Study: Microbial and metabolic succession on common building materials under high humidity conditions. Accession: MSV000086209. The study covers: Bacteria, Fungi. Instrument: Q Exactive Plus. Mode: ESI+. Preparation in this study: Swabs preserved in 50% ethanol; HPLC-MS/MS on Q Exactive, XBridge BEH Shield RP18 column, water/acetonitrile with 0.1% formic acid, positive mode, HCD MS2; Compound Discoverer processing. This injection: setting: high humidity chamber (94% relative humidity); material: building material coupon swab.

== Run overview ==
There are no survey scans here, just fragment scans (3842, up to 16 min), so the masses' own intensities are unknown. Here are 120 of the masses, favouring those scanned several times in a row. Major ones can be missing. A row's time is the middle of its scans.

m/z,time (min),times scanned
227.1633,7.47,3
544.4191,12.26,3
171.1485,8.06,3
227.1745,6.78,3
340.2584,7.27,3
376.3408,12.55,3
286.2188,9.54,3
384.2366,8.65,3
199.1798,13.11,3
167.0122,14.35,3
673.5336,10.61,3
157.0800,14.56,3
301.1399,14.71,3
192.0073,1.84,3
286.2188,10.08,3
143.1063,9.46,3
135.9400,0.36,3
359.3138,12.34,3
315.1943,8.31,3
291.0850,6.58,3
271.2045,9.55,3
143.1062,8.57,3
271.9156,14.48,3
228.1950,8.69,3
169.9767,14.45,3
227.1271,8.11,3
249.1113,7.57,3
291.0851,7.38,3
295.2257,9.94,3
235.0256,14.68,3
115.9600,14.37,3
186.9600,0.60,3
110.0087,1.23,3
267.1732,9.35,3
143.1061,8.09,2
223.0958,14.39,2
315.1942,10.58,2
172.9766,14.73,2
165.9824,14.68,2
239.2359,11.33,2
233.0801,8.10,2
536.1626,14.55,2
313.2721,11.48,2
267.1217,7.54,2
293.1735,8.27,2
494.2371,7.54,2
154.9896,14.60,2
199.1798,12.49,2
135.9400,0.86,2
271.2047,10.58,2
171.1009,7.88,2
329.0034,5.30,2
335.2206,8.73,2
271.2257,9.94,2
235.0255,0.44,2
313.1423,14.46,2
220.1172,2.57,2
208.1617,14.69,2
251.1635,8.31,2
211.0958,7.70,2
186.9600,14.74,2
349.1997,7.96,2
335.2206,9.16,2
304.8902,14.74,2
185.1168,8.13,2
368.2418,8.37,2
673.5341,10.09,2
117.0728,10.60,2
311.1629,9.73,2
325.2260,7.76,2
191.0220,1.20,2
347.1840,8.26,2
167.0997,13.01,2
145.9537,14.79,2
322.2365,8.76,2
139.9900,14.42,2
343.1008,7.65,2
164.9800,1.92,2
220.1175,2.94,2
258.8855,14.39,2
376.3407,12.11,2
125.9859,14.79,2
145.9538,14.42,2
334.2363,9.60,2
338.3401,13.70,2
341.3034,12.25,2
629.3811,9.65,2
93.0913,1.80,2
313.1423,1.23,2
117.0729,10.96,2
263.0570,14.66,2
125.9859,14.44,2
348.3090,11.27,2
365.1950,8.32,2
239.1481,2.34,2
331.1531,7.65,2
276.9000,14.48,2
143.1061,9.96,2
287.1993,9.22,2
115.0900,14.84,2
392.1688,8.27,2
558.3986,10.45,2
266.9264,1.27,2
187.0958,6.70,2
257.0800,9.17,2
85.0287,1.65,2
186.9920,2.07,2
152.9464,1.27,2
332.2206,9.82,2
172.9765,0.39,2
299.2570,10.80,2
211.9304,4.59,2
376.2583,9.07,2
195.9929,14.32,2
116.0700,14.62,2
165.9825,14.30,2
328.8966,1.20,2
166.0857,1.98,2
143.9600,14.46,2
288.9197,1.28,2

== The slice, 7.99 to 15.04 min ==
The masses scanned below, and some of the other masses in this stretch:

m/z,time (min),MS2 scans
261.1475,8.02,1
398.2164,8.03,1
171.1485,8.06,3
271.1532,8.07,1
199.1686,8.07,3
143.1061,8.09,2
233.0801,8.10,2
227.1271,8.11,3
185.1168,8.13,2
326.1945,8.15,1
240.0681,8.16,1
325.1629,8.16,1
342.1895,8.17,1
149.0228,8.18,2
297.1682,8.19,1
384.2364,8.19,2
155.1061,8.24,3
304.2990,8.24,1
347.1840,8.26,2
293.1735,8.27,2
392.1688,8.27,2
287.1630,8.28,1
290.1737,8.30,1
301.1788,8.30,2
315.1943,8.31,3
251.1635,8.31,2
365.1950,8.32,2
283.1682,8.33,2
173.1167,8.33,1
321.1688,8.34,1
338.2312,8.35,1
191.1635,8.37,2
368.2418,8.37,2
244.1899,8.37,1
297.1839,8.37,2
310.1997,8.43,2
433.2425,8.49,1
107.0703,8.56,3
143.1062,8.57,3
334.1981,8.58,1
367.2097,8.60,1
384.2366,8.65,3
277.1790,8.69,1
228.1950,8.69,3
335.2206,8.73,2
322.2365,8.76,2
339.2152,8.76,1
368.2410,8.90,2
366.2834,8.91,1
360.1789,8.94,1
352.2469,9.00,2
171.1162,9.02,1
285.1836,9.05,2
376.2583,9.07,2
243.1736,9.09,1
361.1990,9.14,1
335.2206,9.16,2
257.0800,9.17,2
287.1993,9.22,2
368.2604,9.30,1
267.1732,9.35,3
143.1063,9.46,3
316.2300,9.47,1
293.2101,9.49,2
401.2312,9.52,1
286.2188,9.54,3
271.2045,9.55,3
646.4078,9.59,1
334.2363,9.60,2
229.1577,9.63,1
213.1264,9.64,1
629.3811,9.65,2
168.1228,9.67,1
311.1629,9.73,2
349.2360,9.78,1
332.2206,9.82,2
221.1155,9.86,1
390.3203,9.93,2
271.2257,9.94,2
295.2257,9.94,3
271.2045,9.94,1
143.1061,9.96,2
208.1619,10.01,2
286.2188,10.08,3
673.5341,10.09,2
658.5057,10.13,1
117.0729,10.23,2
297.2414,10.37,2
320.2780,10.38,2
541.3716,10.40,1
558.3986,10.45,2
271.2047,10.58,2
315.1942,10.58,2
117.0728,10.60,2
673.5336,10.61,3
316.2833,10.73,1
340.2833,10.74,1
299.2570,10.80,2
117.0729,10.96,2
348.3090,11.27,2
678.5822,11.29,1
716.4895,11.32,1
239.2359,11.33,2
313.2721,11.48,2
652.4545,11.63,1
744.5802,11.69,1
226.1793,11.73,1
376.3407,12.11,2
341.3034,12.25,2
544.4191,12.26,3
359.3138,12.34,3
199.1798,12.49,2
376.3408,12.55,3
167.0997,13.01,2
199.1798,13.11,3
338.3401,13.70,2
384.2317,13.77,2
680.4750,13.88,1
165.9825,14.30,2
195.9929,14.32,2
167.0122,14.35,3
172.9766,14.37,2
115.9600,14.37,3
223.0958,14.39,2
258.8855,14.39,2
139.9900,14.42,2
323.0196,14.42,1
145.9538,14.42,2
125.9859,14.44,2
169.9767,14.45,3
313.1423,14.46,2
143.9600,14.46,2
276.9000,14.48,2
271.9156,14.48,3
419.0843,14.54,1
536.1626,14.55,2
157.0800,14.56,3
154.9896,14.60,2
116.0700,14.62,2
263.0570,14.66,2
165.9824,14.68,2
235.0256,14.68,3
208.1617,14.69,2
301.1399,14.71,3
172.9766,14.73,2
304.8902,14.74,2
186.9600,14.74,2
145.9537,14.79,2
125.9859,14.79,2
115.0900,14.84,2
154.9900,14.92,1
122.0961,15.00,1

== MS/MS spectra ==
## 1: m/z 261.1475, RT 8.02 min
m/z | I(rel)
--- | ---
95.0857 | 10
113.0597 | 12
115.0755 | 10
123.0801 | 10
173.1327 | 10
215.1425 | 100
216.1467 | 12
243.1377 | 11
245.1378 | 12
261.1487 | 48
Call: Composition C16H21O3+; not identified further.
Peak assignments:
95.0857 C7H11+ (C9H10O3 lost)
113.0597 C6H9O2+ (C10H12O lost)
115.0755 C6H11O2+ (C10H10O lost)
123.0801 C8H11O+ (C8H10O2 lost)
173.1327 C13H17+ (C3H4O3 lost)
215.1425 C15H19O+ (CH2O2 lost)
243.1377 C16H19O2+ (H2O lost)
261.1487 C16H21O3+ (precursor)

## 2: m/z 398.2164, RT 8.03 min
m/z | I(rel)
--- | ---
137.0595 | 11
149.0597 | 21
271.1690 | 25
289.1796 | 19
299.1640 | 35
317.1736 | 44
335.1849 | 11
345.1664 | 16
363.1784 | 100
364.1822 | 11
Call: Likely formula C20H28O7 ([M+NH4]+, ion C20H32NO7+).
Peak assignments:
137.0595 C8H9O2+
149.0597 C9H9O2+
271.1690 C18H23O2+
289.1796 C18H25O3+ (C2H7NO4 lost)
299.1640 C19H23O3+
317.1736 C19H25O4+
335.1849 C19H27O5+ (CH5NO2 lost)
363.1784 C20H27O6+ (H2O + NH3 lost)

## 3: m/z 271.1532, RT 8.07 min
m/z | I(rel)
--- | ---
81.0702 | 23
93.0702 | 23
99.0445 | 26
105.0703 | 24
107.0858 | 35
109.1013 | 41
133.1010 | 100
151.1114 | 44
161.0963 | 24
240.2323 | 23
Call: Composition C14H23O5+; not identified further.
Peak assignments:
81.0702 C6H9+ (C8H14O5 lost)
93.0702 C7H9+ (C7H14O5 lost)
99.0445 C5H7O2+ (C9H16O3 lost)
105.0703 C8H9+ (C6H14O5 lost)
107.0858 C8H11+ (C6H12O5 lost)
109.1013 C8H13+ (C6H10O5 lost)
133.1010 C10H13+ (C4H10O5 lost)
151.1114 C10H15O+ (C4H8O4 lost)
161.0963 C11H13O+

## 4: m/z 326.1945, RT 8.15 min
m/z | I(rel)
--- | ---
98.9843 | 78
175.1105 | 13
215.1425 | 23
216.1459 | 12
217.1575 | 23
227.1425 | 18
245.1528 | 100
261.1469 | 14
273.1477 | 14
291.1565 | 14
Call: Likely formula C17H24O5 ([M+NH4]+, ion C17H28NO5+).
Peak assignments:
175.1105 C12H15O+ (C5H13NO4 lost)
215.1425 C15H19O+
217.1575 C15H21O+ (C2H7NO4 lost)
227.1425 C16H19O+
245.1528 C16H21O2+
261.1469 C16H21O3+
273.1477 C17H21O3+ (2 H2O + NH3 lost)

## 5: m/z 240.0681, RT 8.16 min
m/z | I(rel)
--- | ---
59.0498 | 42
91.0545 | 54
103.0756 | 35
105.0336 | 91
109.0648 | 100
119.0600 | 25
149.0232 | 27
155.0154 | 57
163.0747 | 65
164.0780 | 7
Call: Tentative composition C11H14NO3S+.
Peak assignments:
59.0498 C3H7O+ (C8H7NO2S lost)
91.0545 C7H7+ (C4H7NO3S lost)
103.0756 C5H11O2+ (C6H3NOS lost)
105.0336 C7H5O+ (C4H9NO2S lost)
109.0648 C7H9O+ (C4H5NO2S lost)
149.0232 C8H5O3+ (C3H9NS lost)
155.0154 C7H7O2S+ (C4H7NO lost)
163.0747 C10H11O2+ (CH3NOS lost)

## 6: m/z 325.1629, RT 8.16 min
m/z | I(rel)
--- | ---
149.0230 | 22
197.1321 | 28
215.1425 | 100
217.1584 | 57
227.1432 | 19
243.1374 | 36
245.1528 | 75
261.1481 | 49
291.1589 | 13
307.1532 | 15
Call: Likely formula C17H24O6 ([M+H]+, ion C17H25O6+).
Structure candidates for C17H24O6 [M+H]+, most likely first:
O=C(O)C(CC1CCC2OC2C1)(CC1CCC2OC2C1)C(=O)O: 0.07
CC(CC1(C(=O)O)CCC2OC2C1)C1(C(=O)O)CCC2OC2C1: 0.06
CC1(C(=O)O)CCCC2(C)C3CC(=O)OC3(CC(=O)O)CCC12: 0.05
CC12C(=O)OC3CC4C(O)C(O)CCC4C4(CCC1(O)OC4)C32 (in silico): 0.04
CC1CCC2C(CCC=O)C(=O)OC3OC4(C)CCC1C32OO4 (in silico): 0.03
other: 0.75
Peak assignments:
149.0230 C8H5O3+ (C9H20O3 lost)
197.1321 C15H17+
215.1425 C15H19O+ (C2H6O5 lost)
217.1584 C15H21O+ (C2H4O5 lost)
227.1432 C16H19O+
243.1374 C16H19O2+
245.1528 C16H21O2+ (CH4O4 lost)
261.1481 C16H21O3+ (CH2O2 + H2O lost)
307.1532 C17H23O5+ (H2O lost)

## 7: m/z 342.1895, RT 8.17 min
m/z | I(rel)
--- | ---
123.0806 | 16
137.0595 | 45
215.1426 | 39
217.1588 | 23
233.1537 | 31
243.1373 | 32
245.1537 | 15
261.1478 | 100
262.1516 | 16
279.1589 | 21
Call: Comes out with scan 6, and the two masses fit one molecule, C17H24O6, as [M+H]+ there and [M+NH4]+ here. That would make the ion C17H28NO6+.
Peak assignments:
123.0806 C8H11O+
137.0595 C8H9O2+
215.1426 C15H19O+
217.1588 C15H21O+ (C2H7NO5 lost)
233.1537 C15H21O2+ (C2H7NO4 lost)
243.1373 C16H19O2+
245.1537 C16H21O2+
261.1478 C16H21O3+
279.1589 C16H23O4+ (CH5NO2 lost)

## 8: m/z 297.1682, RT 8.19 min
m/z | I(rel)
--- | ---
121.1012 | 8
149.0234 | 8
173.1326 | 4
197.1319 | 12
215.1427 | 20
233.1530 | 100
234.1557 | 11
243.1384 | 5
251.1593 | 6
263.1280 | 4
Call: Likely formula C16H24O5 ([M+H]+, ion C16H25O5+).
Peak assignments:
121.1012 C9H13+ (C7H12O5 lost)
149.0234 C8H5O3+
173.1326 C13H17+ (C3H8O5 lost)
197.1319 C15H17+
215.1427 C15H19O+
233.1530 C15H21O2+ (CH2O2 + H2O lost)
243.1384 C16H19O2+ (3 H2O lost)

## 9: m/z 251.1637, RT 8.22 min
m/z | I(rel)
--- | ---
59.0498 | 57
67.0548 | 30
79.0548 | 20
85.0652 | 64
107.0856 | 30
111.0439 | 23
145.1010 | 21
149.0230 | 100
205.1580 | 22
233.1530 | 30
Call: Likely formula C15H22O3 ([M+H]+, ion C15H23O3+).
Peak assignments:
59.0498 C3H7O+ (C12H16O2 lost)
67.0548 C5H7+ (C10H16O3 lost)
79.0548 C6H7+ (C9H16O3 lost)
85.0652 C5H9O+ (C10H14O2 lost)
107.0856 C8H11+ (C7H12O3 lost)
111.0439 C6H7O2+ (C9H16O lost)
145.1010 C11H13+ (C4H10O3 lost)
205.1580 C14H21O+ (CH2O2 lost)
233.1530 C15H21O2+ (H2O lost)

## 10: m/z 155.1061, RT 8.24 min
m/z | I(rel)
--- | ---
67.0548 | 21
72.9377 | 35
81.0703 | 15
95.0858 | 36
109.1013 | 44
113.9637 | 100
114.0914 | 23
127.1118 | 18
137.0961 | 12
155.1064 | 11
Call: Composition C9H15O2+; not identified further. Much of the strong signal is not assigned to this ion.

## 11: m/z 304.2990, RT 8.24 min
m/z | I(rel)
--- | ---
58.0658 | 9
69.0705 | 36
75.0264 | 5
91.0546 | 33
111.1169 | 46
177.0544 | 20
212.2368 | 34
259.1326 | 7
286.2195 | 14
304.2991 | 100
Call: [M]+ of C21H38N; probably Benzododecinium, CCCCCCCCCCCC[N+](C)(C)Cc1ccccc1 or a near isomer. Class: Benzene and substituted derivatives.
Peak assignments:
58.0658 C3H8N+
69.0705 C5H9+
91.0546 C7H7+
111.1169 C8H15+ (C13H23N lost)
212.2368 C14H30N+ (C7H8 lost)
304.2991 C21H38N+ (precursor)

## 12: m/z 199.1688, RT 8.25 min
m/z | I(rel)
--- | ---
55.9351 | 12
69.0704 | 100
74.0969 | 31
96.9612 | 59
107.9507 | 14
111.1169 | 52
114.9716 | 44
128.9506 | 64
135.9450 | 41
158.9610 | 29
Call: Likely formula C12H22O2 ([M+H]+, ion C12H23O2+). Much of the strong signal is not assigned to this ion.

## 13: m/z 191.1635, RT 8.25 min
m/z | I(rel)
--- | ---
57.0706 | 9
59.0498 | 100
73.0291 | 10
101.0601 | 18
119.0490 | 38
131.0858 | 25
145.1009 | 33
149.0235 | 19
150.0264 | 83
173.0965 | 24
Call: Tentative composition C10H23O3+. Much of the strong signal is not assigned to this ion.

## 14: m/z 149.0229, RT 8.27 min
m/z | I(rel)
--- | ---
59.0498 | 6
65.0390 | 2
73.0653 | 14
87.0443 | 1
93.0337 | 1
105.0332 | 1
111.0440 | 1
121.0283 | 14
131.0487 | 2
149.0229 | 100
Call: Composition C8H5O3+; not identified further.

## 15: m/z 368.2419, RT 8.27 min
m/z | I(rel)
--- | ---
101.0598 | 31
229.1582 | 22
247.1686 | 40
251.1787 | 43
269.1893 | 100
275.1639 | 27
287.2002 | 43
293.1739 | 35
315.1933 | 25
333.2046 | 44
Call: Likely formula C20H30O5 ([M+NH4]+, ion C20H34NO5+).
Peak assignments:
101.0598 C5H9O2+
247.1686 C16H23O2+ (C4H11NO3 lost)
251.1787 C19H23+
269.1893 C19H25O+
275.1639 C17H23O3+
287.2002 C19H27O2+
293.1739 C17H25O4+ (C3H9NO lost)
315.1933 C20H27O3+ (2 H2O + NH3 lost)
333.2046 C20H29O4+ (H2O + NH3 lost)

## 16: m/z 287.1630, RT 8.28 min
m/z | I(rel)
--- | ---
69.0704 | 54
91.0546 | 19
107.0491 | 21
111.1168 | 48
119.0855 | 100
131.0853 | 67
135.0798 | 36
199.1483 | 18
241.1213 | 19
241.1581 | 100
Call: Composition C18H23O3+; not identified further.
Peak assignments:
69.0704 C5H9+
91.0546 C7H7+ (C11H16O3 lost)
107.0491 C7H7O+ (C11H16O2 lost)
111.1168 C8H15+ (C10H8O3 lost)
119.0855 C9H11+ (C9H12O3 lost)
131.0853 C10H11+ (C8H12O3 lost)
135.0798 C9H11O+ (C9H12O2 lost)
199.1483 C15H19+ (C3H4O3 lost)
241.1213 C16H17O2+ (C2H6O lost)
241.1581 C17H21O+ (CH2O2 lost)

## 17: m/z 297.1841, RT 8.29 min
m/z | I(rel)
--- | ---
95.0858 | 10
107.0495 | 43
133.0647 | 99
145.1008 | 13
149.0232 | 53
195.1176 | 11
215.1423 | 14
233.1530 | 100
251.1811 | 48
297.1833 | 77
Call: Tentative composition C20H25O2+.
Structure candidates, most likely first:
Kahweol, CC12C=Cc3occc3C1CCC13CC(CCC12)C(O)(CO)C3 as [M+H-H2O]+: 0.12
Dimestrol, CCC(=C(CC)c1ccc(OC)cc1)c1ccc(OC)cc1 as [M+H]+: 0.10
4-[1-(4-hydroxyphenyl)-3,4-dimethylcyclohexyl]phenol, CC1CCC(c2ccc(O)cc2)(c2ccc(O)cc2)CC1C as [M+H]+: 0.04
other: 0.74
Peak assignments:
95.0858 C7H11+
107.0495 C7H7O+ (C13H18O lost)
133.0647 C9H9O+ (C11H16O lost)
145.1008 C11H13+ (C9H12O2 lost)
195.1176 C15H15+ (C5H10O2 lost)
215.1423 C15H19O+ (C5H6O lost)
233.1530 C15H21O2+ (C5H4 lost)
297.1833 C20H25O2+ (precursor)

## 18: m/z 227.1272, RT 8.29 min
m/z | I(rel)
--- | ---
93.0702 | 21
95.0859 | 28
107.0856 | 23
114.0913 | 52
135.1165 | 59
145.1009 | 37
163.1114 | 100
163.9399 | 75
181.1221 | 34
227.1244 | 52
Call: Neutral losses: CH2O2 to 181.1221, CH2O2 + H2O to 163.1114, C5H8O4 to 95.0859. By mass alone: 135.1165 C10H15+, 107.0856 C8H11+, 95.0859 C7H11+, 93.0702 C7H9+.

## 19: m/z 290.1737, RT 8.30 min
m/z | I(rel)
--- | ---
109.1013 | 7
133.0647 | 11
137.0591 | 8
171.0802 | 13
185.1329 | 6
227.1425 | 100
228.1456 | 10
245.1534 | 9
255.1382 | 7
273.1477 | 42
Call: Tentative composition C17H24NO3+.
Peak assignments:
109.1013 C8H13+ (C9H11NO3 lost)
133.0647 C9H9O+ (C8H15NO2 lost)
137.0591 C8H9O2+ (C9H15NO lost)
171.0802 C12H11O+ (C5H13NO2 lost)
185.1329 C14H17+ (C3H7NO3 lost)
227.1425 C16H19O+ (CH5NO2 lost)
245.1534 C16H21O2+ (CH3NO lost)
255.1382 C17H19O2+ (H2O + NH3 lost)
273.1477 C17H21O3+ (NH3 lost)

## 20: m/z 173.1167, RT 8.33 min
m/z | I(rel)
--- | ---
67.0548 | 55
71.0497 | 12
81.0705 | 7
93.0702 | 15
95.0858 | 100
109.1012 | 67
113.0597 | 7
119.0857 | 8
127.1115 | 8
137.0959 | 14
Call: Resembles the [M+H]+ spectrum of gabapentin (NCC1(CC(=O)O)CCCCC1, m/z 172.1332); the precursor differs by +O -HN. Formula C9H16O3, [M+H]+. The formula is firmer than the structure.
Peak assignments:
67.0548 C5H7+ (C4H10O3 lost)
71.0497 C4H7O+ (C5H10O2 lost)
81.0705 C6H9+ (C3H8O3 lost)
93.0702 C7H9+
95.0858 C7H11+ (C2H6O3 lost)
109.1012 C8H13+ (CH2O2 + H2O lost)
119.0857 C9H11+ (3 H2O lost)
127.1115 C8H15O+ (CH2O2 lost)
137.0959 C9H13O+ (2 H2O lost)

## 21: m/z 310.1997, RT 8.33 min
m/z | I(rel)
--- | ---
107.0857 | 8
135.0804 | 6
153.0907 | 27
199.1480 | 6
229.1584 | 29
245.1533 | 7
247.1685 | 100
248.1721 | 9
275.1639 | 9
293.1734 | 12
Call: Likely formula C17H24O4 ([M+NH4]+, ion C17H28NO4+).
Peak assignments:
107.0857 C8H11+
135.0804 C9H11O+ (C8H17NO3 lost)
153.0907 C9H13O2+ (C8H15NO2 lost)
199.1480 C15H19+
229.1584 C16H21O+
245.1533 C16H21O2+
247.1685 C16H23O2+ (CH5NO2 lost)
275.1639 C17H23O3+ (H2O + NH3 lost)
293.1734 C17H25O4+ (NH3 lost)

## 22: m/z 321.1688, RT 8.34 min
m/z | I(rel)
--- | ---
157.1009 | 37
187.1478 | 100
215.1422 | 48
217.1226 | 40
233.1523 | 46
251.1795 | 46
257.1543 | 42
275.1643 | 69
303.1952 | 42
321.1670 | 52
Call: Neutral losses: CH2O2 to 275.1643, CH2O2 + H2O to 257.1543. Ranked ion formulas (unconfirmed): C18H25O5+, score 0.89. If right, neutral C18H24O5, [M+H]+. If C18H25O5+: fragments: 275.1643 C17H23O3+, 257.1543 C17H21O2+, 233.1523 C15H21O2+, 217.1226 C14H17O2+, 215.1422 C15H19O+, 187.1478 C14H19+, 157.1009 C12H13+.

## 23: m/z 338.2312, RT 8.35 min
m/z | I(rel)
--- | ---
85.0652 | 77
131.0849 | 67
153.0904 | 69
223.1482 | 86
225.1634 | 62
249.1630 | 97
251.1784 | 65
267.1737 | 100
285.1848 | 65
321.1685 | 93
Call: Likely formula C19H28O4 ([M+NH4]+, ion C19H32NO4+).
Structure candidates for C19H28O4 [M+NH4]+, most likely first:
Monacolin J, CC1C=C2C=CC(C)C(CCC3CC(O)CC(=O)O3)C2C(O)C1: 0.08
CC12CCC(O)CC1=CC(O)C1C2CCC2(C)C(=O)CC(O)C12: 0.07
CC12CC(O)C3C(C(O)C=C4CC(O)CCC43C)C1CCC2=O: 0.06
other: 0.79
Peak assignments:
85.0652 C5H9O+
131.0849 C10H11+
153.0904 C9H13O2+ (C10H19NO2 lost)
223.1482 C17H19+
225.1634 C17H21+
249.1630 C19H21+
267.1737 C19H23O+
285.1848 C19H25O2+ (2 H2O + NH3 lost)

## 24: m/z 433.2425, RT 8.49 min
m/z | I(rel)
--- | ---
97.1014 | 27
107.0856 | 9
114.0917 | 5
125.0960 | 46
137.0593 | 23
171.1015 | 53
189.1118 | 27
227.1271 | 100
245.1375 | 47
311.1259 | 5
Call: Tentative composition C21H37O9+.
Peak assignments:
97.1014 C7H13+
107.0856 C8H11+
125.0960 C8H13O+
137.0593 C8H9O2+
171.1015 C9H15O3+
189.1118 C9H17O4+
227.1271 C12H19O4+
245.1375 C12H21O5+ (C9H16O4 lost)

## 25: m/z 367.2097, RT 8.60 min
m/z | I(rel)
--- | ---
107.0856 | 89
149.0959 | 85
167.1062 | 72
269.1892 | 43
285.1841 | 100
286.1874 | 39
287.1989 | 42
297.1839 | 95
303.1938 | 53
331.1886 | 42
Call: Composition C20H31O6+; not identified further.
Peak assignments:
107.0856 C8H11+
149.0959 C10H13O+
167.1062 C10H15O2+
269.1892 C19H25O+
285.1841 C19H25O2+
287.1989 C19H27O2+ (CH4O4 lost)
303.1938 C19H27O3+ (CH2O2 + H2O lost)
331.1886 C20H27O4+ (2 H2O lost)

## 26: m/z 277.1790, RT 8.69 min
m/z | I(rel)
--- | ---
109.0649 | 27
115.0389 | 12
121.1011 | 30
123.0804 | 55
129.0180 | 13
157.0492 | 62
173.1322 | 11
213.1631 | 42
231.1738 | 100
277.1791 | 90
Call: Composition C17H25O3+; not identified further.
Peak assignments:
109.0649 C7H9O+ (C10H16O2 lost)
115.0389 C5H7O3+ (C12H18 lost)
121.1011 C9H13+ (C8H12O3 lost)
123.0804 C8H11O+ (C9H14O2 lost)
173.1322 C13H17+ (C4H8O3 lost)
213.1631 C16H21+ (CH2O2 + H2O lost)
231.1738 C16H23O+ (CH2O2 lost)
277.1791 C17H25O3+ (precursor)

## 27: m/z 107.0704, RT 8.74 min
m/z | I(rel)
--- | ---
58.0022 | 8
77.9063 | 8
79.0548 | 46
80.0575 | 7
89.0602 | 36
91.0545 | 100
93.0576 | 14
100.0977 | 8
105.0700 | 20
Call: Composition C4H11O3+; not identified further. Much of the strong signal is not assigned to this ion.

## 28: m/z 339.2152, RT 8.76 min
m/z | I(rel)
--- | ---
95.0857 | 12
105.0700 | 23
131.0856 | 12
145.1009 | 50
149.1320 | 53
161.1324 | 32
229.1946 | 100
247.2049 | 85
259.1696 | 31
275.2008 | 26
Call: Composition C19H31O5+; not identified further.
Peak assignments:
95.0857 C7H11+
105.0700 C8H9+
131.0856 C10H11+
145.1009 C11H13+ (C8H18O5 lost)
149.1320 C11H17+ (C8H14O5 lost)
161.1324 C12H17+ (C7H14O5 lost)
229.1946 C17H25+ (C2H6O5 lost)
247.2049 C17H27O+ (C2H4O4 lost)
259.1696 C17H23O2+
275.2008 C18H27O2+ (CH2O2 + H2O lost)

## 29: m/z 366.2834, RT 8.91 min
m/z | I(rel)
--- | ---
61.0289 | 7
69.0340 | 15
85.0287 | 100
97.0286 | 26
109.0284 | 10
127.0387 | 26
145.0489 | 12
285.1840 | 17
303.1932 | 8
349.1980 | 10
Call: Likely formula C18H36O6 ([M+NH4]+, ion C18H40NO6+).
Structure candidates for C18H36O6 [M+NH4]+, most likely first:
Lauryl glucoside, CCCCCCCCCCCCOC1OC(CO)C(O)C(O)C1O: 0.25
other: 0.75
Peak assignments:
61.0289 C2H5O2+
69.0340 C4H5O+
85.0287 C4H5O2+
97.0286 C5H5O2+
109.0284 C6H5O2+
127.0387 C6H7O3+
145.0489 C6H9O4+

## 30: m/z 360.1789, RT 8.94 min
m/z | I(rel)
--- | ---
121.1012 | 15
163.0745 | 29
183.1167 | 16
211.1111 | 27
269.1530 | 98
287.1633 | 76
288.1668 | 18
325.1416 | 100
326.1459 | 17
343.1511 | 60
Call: Likely formula C20H22O5 ([M+NH4]+, ion C20H26NO5+).
Peak assignments:
121.1012 C9H13+
163.0745 C10H11O2+ (C10H15NO3 lost)
183.1167 C14H15+ (C6H11NO5 lost)
211.1111 C15H15O+ (C5H11NO4 lost)
269.1530 C18H21O2+ (C2H5NO3 lost)
287.1633 C18H23O3+ (C2H3NO2 lost)
325.1416 C20H21O4+ (H2O + NH3 lost)

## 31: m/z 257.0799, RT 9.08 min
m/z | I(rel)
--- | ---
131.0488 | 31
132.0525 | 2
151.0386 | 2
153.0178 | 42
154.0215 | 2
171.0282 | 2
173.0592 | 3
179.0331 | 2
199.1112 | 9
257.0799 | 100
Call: Level 2: Pinocembrin | C15H12O4 | [M+H]+ | O=C1CC(c2ccccc2)Oc2cc(O)cc(O)c21.
Peak assignments:
131.0488 C9H7O+ (C6H6O3 lost)
151.0386 C8H7O3+ (C7H6O lost)
153.0178 C7H5O4+ (C8H8 lost)
173.0592 C11H9O2+ (C4H4O2 lost)
179.0331 C9H7O4+ (C6H6 lost)
257.0799 C15H13O4+ (precursor)

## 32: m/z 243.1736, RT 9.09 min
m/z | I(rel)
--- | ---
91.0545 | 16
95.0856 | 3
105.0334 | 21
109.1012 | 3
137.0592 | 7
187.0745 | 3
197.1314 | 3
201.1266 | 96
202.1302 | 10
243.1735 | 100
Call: Composition C17H23O+; not identified further.
Peak assignments:
91.0545 C7H7+ (C10H16O lost)
105.0334 C7H5O+ (C10H18 lost)
201.1266 C14H17O+ (C3H6 lost)
243.1735 C17H23O+ (precursor)

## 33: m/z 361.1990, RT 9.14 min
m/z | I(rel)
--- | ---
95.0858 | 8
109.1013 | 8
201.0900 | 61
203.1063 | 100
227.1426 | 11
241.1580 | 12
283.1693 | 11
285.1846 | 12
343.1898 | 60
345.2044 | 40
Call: Composition C21H29O5+; not identified further.
Peak assignments:
95.0858 C7H11+
109.1013 C8H13+
201.0900 C13H13O2+ (C8H16O3 lost)
203.1063 C13H15O2+ (C8H14O3 lost)
227.1426 C16H19O+ (C5H10O4 lost)
241.1580 C17H21O+ (C4H8O4 lost)
283.1693 C19H23O2+ (C2H6O3 lost)
285.1846 C19H25O2+ (C2H4O3 lost)
343.1898 C21H27O4+ (H2O lost)

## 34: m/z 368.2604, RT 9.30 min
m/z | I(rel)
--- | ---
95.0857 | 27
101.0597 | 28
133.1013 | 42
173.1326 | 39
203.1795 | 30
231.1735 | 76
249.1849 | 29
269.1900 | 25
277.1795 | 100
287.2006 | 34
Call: By mass alone: 173.1326 C13H17+, 133.1013 C10H13+, 95.0857 C7H11+.

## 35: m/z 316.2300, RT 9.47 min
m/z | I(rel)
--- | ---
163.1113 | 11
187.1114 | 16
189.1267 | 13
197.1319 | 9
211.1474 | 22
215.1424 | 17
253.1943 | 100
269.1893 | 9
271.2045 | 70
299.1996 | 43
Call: No annotation.

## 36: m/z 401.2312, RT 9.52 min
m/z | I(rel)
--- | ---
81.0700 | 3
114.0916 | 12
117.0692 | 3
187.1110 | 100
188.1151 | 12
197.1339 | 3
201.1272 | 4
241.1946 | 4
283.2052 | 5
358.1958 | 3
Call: Likely formula C24H32O5 ([M+H]+, ion C24H33O5+).
Structure candidates for C24H32O5 [M+H]+, most likely first:
Abiesadine q, CC(C)c1ccc2c(c1)C(=O)CC1C(C)(COC(=O)CCC(=O)O)CCCC21C: 0.44
COC(=O)CC(=O)OCC1(C)CCCC2(C)c3ccc(C(C)C)cc3C(=O)CC12 (in silico): 0.04
other: 0.52
Peak assignments:
187.1110 C13H15O+
201.1272 C14H17O+
283.2052 C20H27O+ (C4H6O4 lost)

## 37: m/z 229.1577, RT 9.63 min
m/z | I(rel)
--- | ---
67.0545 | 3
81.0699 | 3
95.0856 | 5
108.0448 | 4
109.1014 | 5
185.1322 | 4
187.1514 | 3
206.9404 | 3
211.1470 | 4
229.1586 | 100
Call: Composition C16H21O+; not identified further.
Structure candidates for C16H20O [M+H]+, most likely first:
1-(2,3,8,8-tetramethylnaphthalen-2-yl)ethanone, CC(=O)C1(C)C=C2C(=CC=CC2(C)C)C=C1C: 0.13
1,8a-dimethyl-3,4,4a,4b,5,8-hexahydrophenanthren-2-one, CC1=C2C=CC3(C)CC=CCC3C2CCC1=O: 0.08
tetracyclo[10.2.2.01,10.04,9]hexadeca-7,15-dien-14-one, O=C1CC2C=CC13CCC1CCC=CC1C3C2: 0.06
other: 0.73
Peak assignments:
67.0545 C5H7+ (C11H14O lost)
81.0699 C6H9+ (C10H12O lost)
95.0856 C7H11+ (C9H10O lost)
109.1014 C8H13+ (C8H8O lost)
185.1322 C14H17+ (C2H4O lost)
211.1470 C16H19+ (H2O lost)
229.1586 C16H21O+ (precursor)

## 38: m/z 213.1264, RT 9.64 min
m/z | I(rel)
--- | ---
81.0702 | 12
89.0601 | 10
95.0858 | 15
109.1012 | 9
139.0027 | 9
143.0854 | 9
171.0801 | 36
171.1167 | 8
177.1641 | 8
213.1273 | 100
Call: Tentative composition C15H17O+.
Peak assignments:
81.0702 C6H9+ (C9H8O lost)
95.0858 C7H11+ (C8H6O lost)
109.1012 C8H13+ (C7H4O lost)
143.0854 C11H11+ (C4H6O lost)
171.0801 C12H11O+ (C3H6 lost)
171.1167 C13H15+ (C2H2O lost)
213.1273 C15H17O+ (precursor)

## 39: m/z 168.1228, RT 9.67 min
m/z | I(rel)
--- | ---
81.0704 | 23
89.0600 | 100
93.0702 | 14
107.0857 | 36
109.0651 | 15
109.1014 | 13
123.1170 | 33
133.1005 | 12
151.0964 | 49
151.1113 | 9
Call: Tentative composition C6H18NO4+.
Peak assignments:
89.0600 C4H9O2+
151.0964 C6H15O4+ (NH3 lost)

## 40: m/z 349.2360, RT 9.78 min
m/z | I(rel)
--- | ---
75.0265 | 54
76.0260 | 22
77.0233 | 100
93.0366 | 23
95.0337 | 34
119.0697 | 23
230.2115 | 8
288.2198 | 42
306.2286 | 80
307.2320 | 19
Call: Tentative composition C21H33O4+. Another ion of the same compound would help confirm this. Much of the strong signal is not assigned to this ion.

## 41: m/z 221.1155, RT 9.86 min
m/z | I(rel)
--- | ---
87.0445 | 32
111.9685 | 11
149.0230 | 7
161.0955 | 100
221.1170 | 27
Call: Composition C13H17O3+; not identified further. A better scan would help confirm this.
Peak assignments:
87.0445 C4H7O2+ (C9H10O lost)
149.0230 C8H5O3+ (C5H12 lost)
161.0955 C11H13O+ (C2H4O2 lost)
221.1170 C13H17O3+ (precursor)

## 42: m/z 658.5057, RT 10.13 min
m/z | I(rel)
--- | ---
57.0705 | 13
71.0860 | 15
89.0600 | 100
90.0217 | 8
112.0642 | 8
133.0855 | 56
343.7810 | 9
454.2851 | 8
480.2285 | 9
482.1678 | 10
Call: Likely formula C33H68O11 ([M+NH4]+, ion C33H72NO11+).
Structure candidates for C33H68O11 [M+NH4]+, most likely first:
C13-Alcohol-10-ethoxylate, CCCCCCCCCCCCCOCCOCCOCCOCCOCCOCCOCCOCCOCCOCCO: 0.52
CC(C)CCCCCCCCCCOCCOCCOCCOCCOCCOCCOCCOCCOCCOCCO: 0.05
other: 0.43
Peak assignments:
57.0705 C4H9+
71.0860 C5H11+
89.0600 C4H9O2+
133.0855 C6H13O3+

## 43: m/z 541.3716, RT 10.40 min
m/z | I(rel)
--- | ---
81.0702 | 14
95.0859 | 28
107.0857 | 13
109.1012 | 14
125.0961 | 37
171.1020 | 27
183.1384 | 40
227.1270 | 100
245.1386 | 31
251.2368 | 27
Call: Tentative composition C30H53O8+.
Peak assignments:
81.0702 C6H9+
95.0859 C7H11+
107.0857 C8H11+
109.1012 C8H13+
125.0961 C8H13O+
171.1020 C9H15O3+
183.1384 C11H19O2+
227.1270 C12H19O4+
245.1386 C12H21O5+
251.2368 C17H31O+

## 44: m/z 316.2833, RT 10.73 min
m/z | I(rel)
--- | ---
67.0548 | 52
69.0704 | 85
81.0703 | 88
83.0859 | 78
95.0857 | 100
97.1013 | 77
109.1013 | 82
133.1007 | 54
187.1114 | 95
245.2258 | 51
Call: Composition C18H38NO3+; not identified further.
Structure candidates for C18H34O3 [M+NH4]+, most likely first:
FA 18:1+1O, CCCCCCCCC1OC1CCCCCCCC(=O)O: 0.47
other: 0.53
Peak assignments:
67.0548 C5H7+
69.0704 C5H9+
81.0703 C6H9+
83.0859 C6H11+
95.0857 C7H11+
97.1013 C7H13+
109.1013 C8H13+
133.1007 C10H13+
245.2258 C18H29+

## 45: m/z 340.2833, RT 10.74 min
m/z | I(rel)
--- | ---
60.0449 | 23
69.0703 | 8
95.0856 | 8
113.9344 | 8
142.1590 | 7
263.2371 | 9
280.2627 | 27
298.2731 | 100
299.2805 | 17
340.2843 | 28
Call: Composition C20H38NO3+; not identified further.
Peak assignments:
60.0449 C2H6NO+
69.0703 C5H9+
95.0856 C7H11+
142.1590 C9H20N+ (C11H18O3 lost)
263.2371 C18H31O+ (C2H7NO2 lost)
280.2627 C18H34NO+ (C2H4O2 lost)
298.2731 C18H36NO2+ (C2H2O lost)
340.2843 C20H38NO3+ (precursor)

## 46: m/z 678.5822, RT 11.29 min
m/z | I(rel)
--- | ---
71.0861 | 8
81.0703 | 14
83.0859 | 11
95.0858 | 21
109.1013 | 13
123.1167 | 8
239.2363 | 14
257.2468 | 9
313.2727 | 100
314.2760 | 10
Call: Tentative composition C38H80NO8+. Another ion of the same compound would help confirm this.
Peak assignments:
71.0861 C5H11+
81.0703 C6H9+
83.0859 C6H11+
95.0858 C7H11+
109.1013 C8H13+
123.1167 C9H15+
239.2363 C16H31O+
257.2468 C16H33O2+
313.2727 C19H37O3+

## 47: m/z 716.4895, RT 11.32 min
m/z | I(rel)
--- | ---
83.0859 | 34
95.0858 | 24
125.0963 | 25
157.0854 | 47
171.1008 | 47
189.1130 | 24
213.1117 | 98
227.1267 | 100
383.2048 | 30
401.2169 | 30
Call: Composition C38H70NO11+; not identified further.
Peak assignments:
83.0859 C6H11+
95.0858 C7H11+
125.0963 C8H13O+
157.0854 C8H13O3+
171.1008 C9H15O3+
189.1130 C9H17O4+
213.1117 C11H17O4+
227.1267 C12H19O4+
383.2048 C20H31O7+
401.2169 C20H33O8+

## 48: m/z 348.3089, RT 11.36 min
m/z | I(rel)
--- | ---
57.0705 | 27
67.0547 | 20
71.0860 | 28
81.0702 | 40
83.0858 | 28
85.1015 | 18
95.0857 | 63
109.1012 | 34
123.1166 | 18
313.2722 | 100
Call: C19H38O4, [M+NH4]+: MG 16:0 or an isomer (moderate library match).
Peak assignments:
71.0860 C5H11+
81.0702 C6H9+
83.0858 C6H11+
85.1015 C6H13+
95.0857 C7H11+
109.1012 C8H13+
123.1166 C9H15+
313.2722 C19H37O3+ (H2O + NH3 lost)

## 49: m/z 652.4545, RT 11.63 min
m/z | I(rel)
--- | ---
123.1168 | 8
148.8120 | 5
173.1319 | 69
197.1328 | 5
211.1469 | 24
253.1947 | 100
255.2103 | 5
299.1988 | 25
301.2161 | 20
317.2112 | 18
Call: Likely formula C40H58O6 ([M+NH4]+, ion C40H62NO6+).
Peak assignments:
123.1168 C9H15+
173.1319 C13H17+
197.1328 C15H17+
211.1469 C16H19+
253.1947 C19H25+
255.2103 C19H27+
299.1988 C20H27O2+
301.2161 C20H29O2+
317.2112 C20H29O3+

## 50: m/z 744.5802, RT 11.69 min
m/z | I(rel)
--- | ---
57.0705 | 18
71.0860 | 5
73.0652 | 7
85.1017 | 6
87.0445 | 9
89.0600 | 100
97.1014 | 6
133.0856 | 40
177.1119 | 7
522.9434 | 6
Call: Likely formula C38H78O12 ([M+NH4]+, ion C38H82NO12+).
Structure candidates for C38H78O12 [M+NH4]+, most likely first:
CCCCCCCCCCCCCCCCOCCOCCOCCOCCOCCOCCOCCOCCOCCOCCOCCO: 0.44
other: 0.56
Peak assignments:
57.0705 C4H9+
71.0860 C5H11+
73.0652 C4H9O+
85.1017 C6H13+
87.0445 C4H7O2+
89.0600 C4H9O2+
97.1014 C7H13+
133.0856 C6H13O3+
177.1119 C8H17O4+

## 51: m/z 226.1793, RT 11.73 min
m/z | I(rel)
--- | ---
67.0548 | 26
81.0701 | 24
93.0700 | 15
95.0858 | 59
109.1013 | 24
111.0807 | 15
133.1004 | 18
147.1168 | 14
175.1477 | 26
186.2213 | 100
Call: Composition C13H24NO2+; not identified further.
Peak assignments:
67.0548 C5H7+ (C8H17NO2 lost)
81.0701 C6H9+ (C7H15NO2 lost)
93.0700 C7H9+ (C6H15NO2 lost)
95.0858 C7H11+ (C6H13NO2 lost)
109.1013 C8H13+ (C5H11NO2 lost)
111.0807 C7H11O+ (C6H13NO lost)
133.1004 C10H13+
147.1168 C11H15+

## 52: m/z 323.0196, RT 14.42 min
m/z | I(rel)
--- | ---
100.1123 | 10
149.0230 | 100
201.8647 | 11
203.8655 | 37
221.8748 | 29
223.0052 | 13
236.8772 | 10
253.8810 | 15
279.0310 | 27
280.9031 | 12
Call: Neutral losses: CO2 to 279.0310. By mass alone: 100.1123 C6H14N+.

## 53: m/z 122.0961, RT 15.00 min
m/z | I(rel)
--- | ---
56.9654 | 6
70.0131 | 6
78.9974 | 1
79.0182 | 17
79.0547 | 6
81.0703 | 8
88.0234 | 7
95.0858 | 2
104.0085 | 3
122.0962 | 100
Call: Composition C8H12N+; not identified further. A better scan would help confirm this.

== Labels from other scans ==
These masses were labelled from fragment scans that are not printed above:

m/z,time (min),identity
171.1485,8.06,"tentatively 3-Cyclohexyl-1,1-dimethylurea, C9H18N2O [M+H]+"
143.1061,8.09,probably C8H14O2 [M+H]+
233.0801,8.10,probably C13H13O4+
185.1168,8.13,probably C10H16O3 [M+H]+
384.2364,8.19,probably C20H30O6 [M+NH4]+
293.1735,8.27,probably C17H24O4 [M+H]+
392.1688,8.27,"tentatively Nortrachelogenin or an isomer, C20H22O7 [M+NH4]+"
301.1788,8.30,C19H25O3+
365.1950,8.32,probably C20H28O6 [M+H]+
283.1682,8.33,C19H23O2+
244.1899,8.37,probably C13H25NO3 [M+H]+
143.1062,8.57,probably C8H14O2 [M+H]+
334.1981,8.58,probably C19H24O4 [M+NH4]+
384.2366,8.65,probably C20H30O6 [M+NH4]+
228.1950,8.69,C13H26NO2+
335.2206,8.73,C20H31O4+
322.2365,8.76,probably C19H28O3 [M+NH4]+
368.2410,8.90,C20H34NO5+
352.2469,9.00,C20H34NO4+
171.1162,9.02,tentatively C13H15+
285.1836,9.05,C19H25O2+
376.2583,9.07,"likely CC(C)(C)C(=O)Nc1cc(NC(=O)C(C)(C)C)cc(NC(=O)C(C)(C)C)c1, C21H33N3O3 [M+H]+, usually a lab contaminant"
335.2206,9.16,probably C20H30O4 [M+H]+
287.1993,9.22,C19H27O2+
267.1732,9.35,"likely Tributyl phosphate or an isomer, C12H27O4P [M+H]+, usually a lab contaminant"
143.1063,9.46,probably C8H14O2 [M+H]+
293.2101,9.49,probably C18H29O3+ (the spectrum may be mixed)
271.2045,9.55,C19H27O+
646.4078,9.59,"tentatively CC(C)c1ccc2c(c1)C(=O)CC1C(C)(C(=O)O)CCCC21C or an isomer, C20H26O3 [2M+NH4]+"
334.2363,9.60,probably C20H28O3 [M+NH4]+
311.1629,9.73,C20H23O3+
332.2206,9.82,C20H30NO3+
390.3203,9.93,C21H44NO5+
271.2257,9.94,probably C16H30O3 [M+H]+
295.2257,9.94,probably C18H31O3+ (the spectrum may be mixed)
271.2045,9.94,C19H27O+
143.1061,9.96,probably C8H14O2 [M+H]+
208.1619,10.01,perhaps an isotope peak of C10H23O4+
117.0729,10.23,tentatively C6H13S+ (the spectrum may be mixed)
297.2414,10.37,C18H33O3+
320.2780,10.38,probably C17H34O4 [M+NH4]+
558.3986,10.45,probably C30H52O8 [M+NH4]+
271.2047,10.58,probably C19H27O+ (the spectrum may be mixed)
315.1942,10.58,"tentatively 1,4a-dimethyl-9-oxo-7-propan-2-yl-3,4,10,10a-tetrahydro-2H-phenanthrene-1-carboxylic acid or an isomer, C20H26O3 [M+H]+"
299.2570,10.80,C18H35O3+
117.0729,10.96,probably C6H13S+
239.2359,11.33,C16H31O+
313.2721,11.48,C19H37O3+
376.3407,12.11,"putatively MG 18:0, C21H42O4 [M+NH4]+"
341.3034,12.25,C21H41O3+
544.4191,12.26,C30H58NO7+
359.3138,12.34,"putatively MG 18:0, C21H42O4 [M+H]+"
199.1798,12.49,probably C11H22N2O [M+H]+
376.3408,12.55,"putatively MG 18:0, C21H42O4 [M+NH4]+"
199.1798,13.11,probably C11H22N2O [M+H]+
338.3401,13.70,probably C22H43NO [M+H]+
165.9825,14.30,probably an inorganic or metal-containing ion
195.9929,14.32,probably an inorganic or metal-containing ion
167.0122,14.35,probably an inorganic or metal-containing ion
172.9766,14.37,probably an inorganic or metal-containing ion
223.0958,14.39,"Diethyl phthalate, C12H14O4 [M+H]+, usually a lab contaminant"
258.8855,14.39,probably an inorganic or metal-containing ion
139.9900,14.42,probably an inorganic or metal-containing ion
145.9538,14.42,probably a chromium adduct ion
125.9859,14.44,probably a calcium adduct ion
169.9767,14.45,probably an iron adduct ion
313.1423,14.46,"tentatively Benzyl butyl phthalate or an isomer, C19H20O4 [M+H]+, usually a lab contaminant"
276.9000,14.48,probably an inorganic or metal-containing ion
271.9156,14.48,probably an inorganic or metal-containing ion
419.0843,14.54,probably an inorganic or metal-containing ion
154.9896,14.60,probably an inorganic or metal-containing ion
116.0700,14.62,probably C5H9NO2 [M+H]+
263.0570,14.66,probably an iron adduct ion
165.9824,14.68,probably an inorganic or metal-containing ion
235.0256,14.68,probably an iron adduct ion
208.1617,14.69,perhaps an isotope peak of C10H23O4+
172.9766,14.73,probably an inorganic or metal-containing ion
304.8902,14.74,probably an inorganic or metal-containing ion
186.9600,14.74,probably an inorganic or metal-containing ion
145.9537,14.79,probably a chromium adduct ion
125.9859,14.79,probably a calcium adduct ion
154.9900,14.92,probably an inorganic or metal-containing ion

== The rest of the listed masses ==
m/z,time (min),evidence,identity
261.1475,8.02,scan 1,C16H21O3+
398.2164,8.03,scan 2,probably C20H28O7 [M+NH4]+
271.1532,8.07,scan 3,C14H23O5+
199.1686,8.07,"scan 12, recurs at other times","probably C12H22O2 [M+H]+ (the spectrum may be mixed) (perhaps background, or a peak's tail)"
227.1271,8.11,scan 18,unlabelled
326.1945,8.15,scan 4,probably C17H24O5 [M+NH4]+
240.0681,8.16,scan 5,tentatively C11H14NO3S+
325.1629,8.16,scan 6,probably C17H24O6 [M+H]+
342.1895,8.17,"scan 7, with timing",probably [M+NH4]+ of the molecule that gives 325.1629 (C17H24O6)
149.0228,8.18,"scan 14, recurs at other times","probably C8H5O3+ (perhaps background, or a peak's tail)"
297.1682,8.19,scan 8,probably C16H24O5 [M+H]+
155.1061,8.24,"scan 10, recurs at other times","probably C9H15O2+ (the spectrum may be mixed) (perhaps background, or a peak's tail)"
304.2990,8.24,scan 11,"likely Benzododecinium or an isomer, C21H38N [M]+, usually a lab contaminant"
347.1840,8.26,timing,probably [M+H-H2O]+ of the molecule that gives 365.1950 (C20H28O6)
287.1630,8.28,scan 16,C18H23O3+
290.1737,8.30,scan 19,tentatively C17H24NO3+
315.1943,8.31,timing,probably [M+H-2H2O]+ of the molecule that gives 368.2418 (C20H30O5)
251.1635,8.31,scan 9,probably C15H22O3 [M+H]+
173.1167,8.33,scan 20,probably C9H16O3 [M+H]+
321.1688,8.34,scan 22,unlabelled
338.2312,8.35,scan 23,probably C19H28O4 [M+NH4]+
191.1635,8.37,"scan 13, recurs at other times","tentatively C10H23O3+ (the spectrum may be mixed) (perhaps background, or a peak's tail)"
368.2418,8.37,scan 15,probably C20H30O5 [M+NH4]+
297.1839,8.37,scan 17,tentatively C20H25O2+
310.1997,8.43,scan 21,probably C17H24O4 [M+NH4]+
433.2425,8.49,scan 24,tentatively C21H37O9+
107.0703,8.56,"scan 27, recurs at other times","probably C4H11O3+ (the spectrum may be mixed) (perhaps background, or a peak's tail)"
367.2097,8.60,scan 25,C20H31O6+
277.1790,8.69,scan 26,C17H25O3+
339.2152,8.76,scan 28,C19H31O5+
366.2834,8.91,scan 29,probably C18H36O6 [M+NH4]+
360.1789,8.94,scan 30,probably C20H22O5 [M+NH4]+
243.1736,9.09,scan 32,C17H23O+
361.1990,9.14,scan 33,C21H29O5+
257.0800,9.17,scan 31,"putatively Pinocembrin, C15H12O4 [M+H]+"
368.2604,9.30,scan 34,unlabelled
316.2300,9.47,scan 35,unlabelled
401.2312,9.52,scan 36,probably C24H32O5 [M+H]+
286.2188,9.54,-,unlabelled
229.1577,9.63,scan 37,C16H21O+
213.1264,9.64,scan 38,tentatively C15H17O+
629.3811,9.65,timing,probably [2M+H]+ of the molecule that gives 646.4078 (tentatively CC(C)c1ccc2c(c1)C(=O)CC1C(C)(C(=O)O)CCCC21C or an isomer)
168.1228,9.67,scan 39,tentatively C6H18NO4+
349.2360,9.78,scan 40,tentatively C21H33O4+ (the spectrum may be mixed)
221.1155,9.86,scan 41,probably C13H17O3+
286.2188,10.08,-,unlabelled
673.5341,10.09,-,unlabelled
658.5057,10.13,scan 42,probably C33H68O11 [M+NH4]+
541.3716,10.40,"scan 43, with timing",probably [M+H]+ of the molecule that gives 558.3986 (C30H52O8)
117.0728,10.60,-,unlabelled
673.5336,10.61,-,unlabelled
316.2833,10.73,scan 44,C18H38NO3+
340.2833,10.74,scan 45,C20H38NO3+
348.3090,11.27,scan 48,"tentatively MG 16:0 or an isomer, C19H38O4 [M+NH4]+"
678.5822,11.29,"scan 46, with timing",probably [2M+NH4]+ of the molecule that gives 348.3090 (tentatively MG 16:0 or an isomer)
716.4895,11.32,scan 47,C38H70NO11+
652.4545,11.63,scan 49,probably C40H58O6 [M+NH4]+
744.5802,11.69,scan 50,probably C38H78O12 [M+NH4]+
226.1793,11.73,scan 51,C13H24NO2+
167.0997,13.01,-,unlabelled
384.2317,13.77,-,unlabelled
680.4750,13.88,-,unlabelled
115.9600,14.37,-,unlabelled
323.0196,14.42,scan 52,unlabelled
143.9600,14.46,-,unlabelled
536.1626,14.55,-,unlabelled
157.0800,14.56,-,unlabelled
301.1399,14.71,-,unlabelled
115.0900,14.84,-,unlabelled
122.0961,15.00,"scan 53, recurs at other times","probably C8H12N+ (perhaps background, or a peak's tail)"

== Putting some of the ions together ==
- At 8.16 min, 2 masses probably come from one molecule, C17H24O6: 325.1629 [M+H]+ and 342.1895 [M+NH4]+.
- At 8.32 min, 2 masses probably come from one molecule, C20H28O6: 365.1950 [M+H]+ and 347.1840 [M+H-H2O]+.
- At 8.37 min, 2 masses probably come from one molecule, C20H30O5: 368.2418 [M+NH4]+ and 315.1943 [M+H-2H2O]+.
- At 9.59 min, 2 masses probably come from one molecule, tentatively CC(C)c1ccc2c(c1)C(=O)CC1C(C)(C(=O)O)CCCC21C or an isomer (C20H26O3): 646.4078 [2M+NH4]+ and 629.3811 [2M+H]+.
- At 10.45 min, 2 masses probably come from one molecule, C30H52O8: 558.3986 [M+NH4]+ and 541.3716 [M+H]+.
- At 11.27 min, 2 masses probably come from one molecule, tentatively MG 16:0 or an isomer (C19H38O4): 348.3090 [M+NH4]+ and 678.5822 [2M+NH4]+.